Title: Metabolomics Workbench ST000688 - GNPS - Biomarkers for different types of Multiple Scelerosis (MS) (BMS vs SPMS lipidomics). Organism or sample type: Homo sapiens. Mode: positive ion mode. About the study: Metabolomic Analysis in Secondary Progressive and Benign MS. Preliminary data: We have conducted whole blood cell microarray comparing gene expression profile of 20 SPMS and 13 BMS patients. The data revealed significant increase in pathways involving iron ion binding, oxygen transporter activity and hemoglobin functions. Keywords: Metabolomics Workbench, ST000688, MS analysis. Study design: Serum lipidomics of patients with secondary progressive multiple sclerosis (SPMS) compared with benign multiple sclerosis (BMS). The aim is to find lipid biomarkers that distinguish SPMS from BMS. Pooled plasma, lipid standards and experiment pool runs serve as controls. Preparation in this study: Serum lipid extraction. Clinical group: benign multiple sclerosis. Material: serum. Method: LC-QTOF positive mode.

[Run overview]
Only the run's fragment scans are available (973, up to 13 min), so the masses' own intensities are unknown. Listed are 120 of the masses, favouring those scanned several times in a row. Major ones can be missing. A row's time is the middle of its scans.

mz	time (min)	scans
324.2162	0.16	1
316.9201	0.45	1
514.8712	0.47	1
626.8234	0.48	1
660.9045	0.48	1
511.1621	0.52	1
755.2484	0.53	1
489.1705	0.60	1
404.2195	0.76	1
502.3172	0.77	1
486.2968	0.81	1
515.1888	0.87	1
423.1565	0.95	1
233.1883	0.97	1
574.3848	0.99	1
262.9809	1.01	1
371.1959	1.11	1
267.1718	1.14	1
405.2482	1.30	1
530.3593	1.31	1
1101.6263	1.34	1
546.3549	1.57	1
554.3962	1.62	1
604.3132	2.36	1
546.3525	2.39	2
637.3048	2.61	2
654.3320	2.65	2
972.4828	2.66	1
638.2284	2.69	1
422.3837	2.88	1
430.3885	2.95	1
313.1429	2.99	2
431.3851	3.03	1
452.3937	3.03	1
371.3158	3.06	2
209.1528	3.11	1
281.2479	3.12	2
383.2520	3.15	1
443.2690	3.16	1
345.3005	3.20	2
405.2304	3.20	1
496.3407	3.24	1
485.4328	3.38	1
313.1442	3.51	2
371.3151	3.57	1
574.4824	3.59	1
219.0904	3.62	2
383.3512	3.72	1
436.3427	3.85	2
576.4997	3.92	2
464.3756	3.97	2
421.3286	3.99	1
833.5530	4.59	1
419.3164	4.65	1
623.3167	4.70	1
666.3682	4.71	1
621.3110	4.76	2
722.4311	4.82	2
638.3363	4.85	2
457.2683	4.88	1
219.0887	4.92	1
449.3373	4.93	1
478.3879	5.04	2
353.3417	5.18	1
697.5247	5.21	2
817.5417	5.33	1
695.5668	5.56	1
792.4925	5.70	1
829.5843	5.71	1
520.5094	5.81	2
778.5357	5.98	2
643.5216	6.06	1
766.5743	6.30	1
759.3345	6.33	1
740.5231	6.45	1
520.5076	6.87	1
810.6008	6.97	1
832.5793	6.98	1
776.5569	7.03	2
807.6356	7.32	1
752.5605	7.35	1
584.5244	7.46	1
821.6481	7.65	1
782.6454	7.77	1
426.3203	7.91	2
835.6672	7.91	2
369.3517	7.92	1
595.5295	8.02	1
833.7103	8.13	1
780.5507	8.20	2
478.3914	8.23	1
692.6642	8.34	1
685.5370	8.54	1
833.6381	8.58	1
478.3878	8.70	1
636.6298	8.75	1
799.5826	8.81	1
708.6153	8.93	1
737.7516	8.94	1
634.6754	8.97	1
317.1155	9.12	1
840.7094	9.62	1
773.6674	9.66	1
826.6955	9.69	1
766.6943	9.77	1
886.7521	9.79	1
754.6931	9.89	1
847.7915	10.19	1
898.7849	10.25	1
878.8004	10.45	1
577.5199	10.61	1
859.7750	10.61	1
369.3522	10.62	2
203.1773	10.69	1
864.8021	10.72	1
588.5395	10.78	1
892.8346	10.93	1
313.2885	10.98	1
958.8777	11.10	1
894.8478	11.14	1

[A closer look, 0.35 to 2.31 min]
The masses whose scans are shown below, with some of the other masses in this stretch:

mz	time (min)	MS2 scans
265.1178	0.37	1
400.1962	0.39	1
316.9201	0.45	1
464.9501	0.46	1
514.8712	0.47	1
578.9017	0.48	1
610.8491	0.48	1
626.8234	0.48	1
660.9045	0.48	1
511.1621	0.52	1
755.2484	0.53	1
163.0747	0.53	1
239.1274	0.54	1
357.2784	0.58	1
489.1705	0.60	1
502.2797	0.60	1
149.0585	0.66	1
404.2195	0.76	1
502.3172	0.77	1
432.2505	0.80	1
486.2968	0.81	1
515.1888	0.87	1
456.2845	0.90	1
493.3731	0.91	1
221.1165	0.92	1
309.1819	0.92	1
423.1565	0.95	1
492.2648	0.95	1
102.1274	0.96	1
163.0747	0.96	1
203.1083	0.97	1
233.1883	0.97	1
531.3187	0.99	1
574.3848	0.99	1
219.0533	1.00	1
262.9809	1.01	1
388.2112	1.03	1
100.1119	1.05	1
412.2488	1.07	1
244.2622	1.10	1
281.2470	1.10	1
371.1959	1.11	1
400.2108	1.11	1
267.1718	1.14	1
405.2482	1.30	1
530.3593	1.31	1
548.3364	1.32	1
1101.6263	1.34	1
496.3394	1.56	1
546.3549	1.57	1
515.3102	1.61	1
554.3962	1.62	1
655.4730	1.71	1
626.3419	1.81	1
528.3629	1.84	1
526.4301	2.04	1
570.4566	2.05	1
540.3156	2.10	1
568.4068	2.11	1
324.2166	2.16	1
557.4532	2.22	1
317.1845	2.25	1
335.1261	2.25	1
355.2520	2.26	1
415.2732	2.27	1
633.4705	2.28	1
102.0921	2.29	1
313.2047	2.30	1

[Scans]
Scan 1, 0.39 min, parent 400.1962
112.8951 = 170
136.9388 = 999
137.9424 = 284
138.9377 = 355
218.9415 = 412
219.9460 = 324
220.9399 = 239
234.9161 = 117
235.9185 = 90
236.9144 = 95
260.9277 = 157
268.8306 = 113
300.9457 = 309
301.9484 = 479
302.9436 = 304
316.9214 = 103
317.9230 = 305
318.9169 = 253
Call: Composition C17H31NNaO8+; not identified further. This ion alone may not settle the call. Much of the strong signal is not assigned to this ion.

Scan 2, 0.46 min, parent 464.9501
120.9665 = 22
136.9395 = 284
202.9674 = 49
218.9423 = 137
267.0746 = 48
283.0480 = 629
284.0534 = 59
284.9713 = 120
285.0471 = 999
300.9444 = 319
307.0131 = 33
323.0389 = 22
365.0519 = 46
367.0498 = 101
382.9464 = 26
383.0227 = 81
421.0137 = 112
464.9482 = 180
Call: Reads as inorganic or metal-containing ion. (p = 0.80)

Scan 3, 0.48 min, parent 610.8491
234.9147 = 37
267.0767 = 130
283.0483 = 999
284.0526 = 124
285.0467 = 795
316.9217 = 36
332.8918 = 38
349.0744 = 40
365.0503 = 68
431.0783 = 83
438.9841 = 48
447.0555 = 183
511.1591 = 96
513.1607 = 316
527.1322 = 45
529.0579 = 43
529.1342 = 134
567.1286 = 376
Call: Reads as inorganic or metal-containing ion. A better scan would help confirm this. (p = 0.78)

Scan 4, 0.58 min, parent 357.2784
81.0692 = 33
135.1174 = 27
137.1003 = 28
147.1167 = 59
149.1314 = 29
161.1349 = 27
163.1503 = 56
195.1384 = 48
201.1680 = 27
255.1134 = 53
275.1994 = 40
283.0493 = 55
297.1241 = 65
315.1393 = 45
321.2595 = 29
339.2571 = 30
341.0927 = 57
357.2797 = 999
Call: Tentative composition C24H37O2+.

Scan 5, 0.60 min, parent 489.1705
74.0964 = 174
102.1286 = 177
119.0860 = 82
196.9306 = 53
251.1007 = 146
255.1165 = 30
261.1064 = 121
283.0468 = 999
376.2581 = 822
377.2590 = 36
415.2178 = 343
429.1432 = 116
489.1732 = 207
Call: Fragments with one fitting formula: 119.0860 C9H11+, 102.1286 C6H16N+, 74.0964 C4H12N+.

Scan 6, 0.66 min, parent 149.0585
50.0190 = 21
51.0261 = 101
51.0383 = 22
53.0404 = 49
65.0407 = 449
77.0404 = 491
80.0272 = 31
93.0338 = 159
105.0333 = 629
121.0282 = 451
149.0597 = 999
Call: Tentative composition C9H9O2+. A better scan would help confirm this. (p = 0.80).
Structure candidates for C9H10O3 [M+H-H2O]+, most likely first: Ethyl salicylate, CCOC(=O)c1ccccc1O (26%) | none of these (74%)
Fragment ions: 149.0597 C9H9O2+ (precursor) | 121.0282 C7H5O2+ | 105.0333 C7H5O+ | 93.0338 C6H5O+

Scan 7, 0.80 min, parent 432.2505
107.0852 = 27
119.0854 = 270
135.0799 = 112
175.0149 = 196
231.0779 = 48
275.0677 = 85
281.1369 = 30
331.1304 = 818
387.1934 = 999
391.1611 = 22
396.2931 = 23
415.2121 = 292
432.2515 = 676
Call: Mass differences fit C2H7N to 387.1934. Ranked ion formulas (unconfirmed): C21H39NO6P+, score 0.26; C23H34N3O5+, score 0.16.

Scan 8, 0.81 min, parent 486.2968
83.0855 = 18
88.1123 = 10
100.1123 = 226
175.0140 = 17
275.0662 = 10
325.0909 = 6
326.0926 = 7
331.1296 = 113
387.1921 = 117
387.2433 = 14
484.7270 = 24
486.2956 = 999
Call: Fragments with one fitting formula: 100.1123 C6H14N+, 83.0855 C6H11+. Ranked ion formulas (unconfirmed): C25H45NO6P+, score 0.41.

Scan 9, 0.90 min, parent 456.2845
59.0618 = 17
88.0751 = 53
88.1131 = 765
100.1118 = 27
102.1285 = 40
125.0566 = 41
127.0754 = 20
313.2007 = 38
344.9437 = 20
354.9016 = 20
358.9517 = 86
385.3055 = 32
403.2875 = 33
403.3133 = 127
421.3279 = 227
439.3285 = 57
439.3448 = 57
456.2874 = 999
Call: Fragments with one fitting formula: 102.1285 C6H16N+, 88.1131 C5H14N+, 88.0751 C4H10NO+.

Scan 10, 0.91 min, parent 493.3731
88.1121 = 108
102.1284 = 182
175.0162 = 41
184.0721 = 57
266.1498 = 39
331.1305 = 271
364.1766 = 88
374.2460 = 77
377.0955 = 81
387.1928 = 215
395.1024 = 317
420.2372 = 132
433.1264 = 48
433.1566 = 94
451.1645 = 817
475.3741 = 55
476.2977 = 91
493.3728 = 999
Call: Tentative composition C30H51O5+. What was isolated is the M+2 isotope of that ion.

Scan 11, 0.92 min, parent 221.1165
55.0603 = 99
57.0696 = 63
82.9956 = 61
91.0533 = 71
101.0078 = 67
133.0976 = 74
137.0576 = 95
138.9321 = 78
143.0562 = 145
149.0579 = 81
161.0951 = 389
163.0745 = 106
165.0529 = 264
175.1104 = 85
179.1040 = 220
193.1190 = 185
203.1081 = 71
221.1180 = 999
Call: Composition C13H17O3+; not identified further. A better scan would help confirm this.

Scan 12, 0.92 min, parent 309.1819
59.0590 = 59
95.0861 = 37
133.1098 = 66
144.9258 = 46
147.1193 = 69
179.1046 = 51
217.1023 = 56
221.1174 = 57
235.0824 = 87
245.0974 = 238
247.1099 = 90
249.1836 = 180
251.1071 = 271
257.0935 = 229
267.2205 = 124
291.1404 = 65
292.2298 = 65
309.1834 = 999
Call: Tentative composition C16H30KO3+. This ion alone may not settle the call.

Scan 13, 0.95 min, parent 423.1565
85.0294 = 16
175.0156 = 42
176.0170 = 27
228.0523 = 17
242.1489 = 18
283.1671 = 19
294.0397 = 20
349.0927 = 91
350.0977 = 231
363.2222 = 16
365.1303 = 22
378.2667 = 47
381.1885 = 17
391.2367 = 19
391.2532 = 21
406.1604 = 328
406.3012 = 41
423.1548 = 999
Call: Tentative composition C23H28KO5+. This ion alone may not settle the call.

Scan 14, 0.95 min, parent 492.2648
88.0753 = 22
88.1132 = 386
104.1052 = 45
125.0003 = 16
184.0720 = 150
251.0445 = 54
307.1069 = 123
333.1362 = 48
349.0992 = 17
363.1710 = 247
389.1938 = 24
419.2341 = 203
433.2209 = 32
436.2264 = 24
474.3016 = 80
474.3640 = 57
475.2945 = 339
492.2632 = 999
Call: Fragments with one fitting formula: 88.1132 C5H14N+, 88.0753 C4H10NO+.

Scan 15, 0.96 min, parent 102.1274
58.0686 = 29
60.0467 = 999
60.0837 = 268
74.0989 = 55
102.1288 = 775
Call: Tentative composition C6H16N+. Much of the strong signal is not assigned to this ion.

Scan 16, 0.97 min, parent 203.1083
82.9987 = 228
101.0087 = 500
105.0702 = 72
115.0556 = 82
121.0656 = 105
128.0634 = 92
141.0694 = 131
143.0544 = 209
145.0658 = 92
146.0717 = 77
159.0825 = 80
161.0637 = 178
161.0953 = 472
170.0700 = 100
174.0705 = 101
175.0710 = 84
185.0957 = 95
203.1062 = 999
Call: Composition C13H15O2+; not identified further. A better scan would help confirm this.

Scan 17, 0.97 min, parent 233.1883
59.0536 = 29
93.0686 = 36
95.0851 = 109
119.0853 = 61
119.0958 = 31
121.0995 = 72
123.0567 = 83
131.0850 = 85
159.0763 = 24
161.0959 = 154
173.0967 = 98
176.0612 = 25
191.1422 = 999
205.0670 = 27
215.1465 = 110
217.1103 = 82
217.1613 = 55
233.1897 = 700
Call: Mass differences fit C3H6 to 191.1422. Ranked ion formulas (unconfirmed): C16H25O+, score 0.21.

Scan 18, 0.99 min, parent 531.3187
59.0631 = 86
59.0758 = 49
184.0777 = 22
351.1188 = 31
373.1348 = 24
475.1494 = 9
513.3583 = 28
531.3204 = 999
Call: Composition C24H49N2NaO7P+; not identified further. This ion alone may not settle the call.

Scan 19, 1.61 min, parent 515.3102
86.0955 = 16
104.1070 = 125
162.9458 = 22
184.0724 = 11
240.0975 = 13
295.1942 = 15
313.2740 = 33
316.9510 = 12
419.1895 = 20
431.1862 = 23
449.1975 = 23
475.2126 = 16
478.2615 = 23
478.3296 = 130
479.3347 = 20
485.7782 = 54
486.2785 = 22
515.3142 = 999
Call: Fragments with one fitting formula: 104.1070 C5H14NO+, 86.0955 C5H12N+.

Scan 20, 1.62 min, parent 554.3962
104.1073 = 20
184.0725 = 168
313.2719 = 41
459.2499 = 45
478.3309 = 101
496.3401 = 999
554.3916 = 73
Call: Ranked ion formulas (unconfirmed): C33H52N3O4+, score 0.11.

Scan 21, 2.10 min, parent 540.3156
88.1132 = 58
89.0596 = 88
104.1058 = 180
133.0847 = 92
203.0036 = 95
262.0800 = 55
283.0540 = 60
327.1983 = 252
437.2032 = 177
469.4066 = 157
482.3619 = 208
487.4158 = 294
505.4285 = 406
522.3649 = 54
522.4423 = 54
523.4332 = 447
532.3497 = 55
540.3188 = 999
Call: Fragments with one fitting formula: 104.1058 C5H14NO+, 89.0596 C4H9O2+, 88.1132 C5H14N+.

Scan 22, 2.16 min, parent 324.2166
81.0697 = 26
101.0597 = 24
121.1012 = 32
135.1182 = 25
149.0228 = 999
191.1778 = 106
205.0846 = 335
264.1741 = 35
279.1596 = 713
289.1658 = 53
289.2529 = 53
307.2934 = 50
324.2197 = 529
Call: Mass differences fit C2H7N to 279.1596. Ranked ion formulas (unconfirmed): C18H30NO4+, score 0.74. Under C18H30NO4+: fragments: 279.1596 C16H23O4+, 191.1778 C14H23+, 149.0228 C8H5O3+. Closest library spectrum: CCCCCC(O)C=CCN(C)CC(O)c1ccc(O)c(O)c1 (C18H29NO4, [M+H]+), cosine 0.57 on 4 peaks; too weak to name it.

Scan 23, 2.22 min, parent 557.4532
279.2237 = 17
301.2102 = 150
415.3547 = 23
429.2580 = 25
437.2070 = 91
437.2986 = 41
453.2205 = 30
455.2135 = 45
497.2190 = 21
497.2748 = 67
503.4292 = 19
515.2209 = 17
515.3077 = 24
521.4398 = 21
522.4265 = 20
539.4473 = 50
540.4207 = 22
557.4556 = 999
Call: Tentative composition C36H61O4+. A better scan would help confirm this.

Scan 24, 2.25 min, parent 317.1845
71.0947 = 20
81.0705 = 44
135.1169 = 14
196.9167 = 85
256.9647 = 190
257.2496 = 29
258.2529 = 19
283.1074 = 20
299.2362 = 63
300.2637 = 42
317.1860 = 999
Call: Fragments with one fitting formula: 135.1169 C10H15+, 81.0705 C6H9+.

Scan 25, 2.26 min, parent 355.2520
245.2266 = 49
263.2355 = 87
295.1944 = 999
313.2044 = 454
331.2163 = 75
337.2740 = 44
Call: Mass differences fit C3H6 to 313.2044. Ranked ion formulas (unconfirmed): C19H36N2O2P+, score 0.17.

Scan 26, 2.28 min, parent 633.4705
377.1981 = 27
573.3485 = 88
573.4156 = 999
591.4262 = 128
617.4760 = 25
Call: Mass differences fit C3H6 to 591.4262. Ranked ion formulas (unconfirmed): C38H65O7+, score 0.19.

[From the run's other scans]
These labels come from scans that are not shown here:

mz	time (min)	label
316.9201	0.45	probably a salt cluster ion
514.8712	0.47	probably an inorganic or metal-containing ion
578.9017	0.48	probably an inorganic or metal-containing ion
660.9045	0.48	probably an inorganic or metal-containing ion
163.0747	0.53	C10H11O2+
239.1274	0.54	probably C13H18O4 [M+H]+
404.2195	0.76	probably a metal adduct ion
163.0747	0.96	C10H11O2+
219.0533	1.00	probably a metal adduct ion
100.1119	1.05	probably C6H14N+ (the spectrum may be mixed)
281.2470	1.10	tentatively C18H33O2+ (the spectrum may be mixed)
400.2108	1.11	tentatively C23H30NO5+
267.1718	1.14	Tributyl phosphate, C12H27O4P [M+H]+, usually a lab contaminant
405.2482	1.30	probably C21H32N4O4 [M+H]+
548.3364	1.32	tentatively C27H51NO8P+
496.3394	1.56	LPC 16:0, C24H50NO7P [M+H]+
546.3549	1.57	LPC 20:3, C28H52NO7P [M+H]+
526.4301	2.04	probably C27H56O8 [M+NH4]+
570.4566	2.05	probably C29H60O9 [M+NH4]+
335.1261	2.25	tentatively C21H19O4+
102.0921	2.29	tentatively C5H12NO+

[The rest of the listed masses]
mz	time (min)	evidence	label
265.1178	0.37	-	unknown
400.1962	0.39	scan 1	probably C17H31NNaO8+ (the spectrum may be mixed)
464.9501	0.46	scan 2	probably an inorganic or metal-containing ion
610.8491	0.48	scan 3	probably an inorganic or metal-containing ion
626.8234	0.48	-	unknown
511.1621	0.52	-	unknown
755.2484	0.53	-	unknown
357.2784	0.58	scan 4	tentatively C24H37O2+
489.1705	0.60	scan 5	unknown
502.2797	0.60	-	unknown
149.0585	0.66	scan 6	tentatively C9H9O2+
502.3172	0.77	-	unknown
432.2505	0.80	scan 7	unknown
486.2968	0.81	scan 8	unknown
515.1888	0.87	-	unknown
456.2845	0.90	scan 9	unknown
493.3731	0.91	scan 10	perhaps an isotope peak of C30H51O5+
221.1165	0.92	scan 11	probably C13H17O3+
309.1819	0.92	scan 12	tentatively C16H30KO3+
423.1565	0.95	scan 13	tentatively C23H28KO5+
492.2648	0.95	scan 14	unknown
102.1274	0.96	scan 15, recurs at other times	tentatively C6H16N+ (the spectrum may be mixed) (perhaps background, or a peak's tail)
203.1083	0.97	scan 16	probably C13H15O2+
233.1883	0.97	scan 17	unknown
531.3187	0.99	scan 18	probably C24H49N2NaO7P+
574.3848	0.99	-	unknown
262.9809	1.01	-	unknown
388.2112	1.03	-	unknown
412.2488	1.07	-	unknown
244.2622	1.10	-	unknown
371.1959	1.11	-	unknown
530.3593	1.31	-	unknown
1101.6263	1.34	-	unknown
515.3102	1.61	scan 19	unknown
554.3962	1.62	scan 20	unknown
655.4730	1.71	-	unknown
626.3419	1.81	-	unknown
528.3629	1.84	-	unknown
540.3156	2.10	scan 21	unknown
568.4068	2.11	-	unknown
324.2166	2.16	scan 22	unknown
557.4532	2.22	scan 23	tentatively C36H61O4+
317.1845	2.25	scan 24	unknown
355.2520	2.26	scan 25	unknown
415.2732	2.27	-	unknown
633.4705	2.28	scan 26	unknown
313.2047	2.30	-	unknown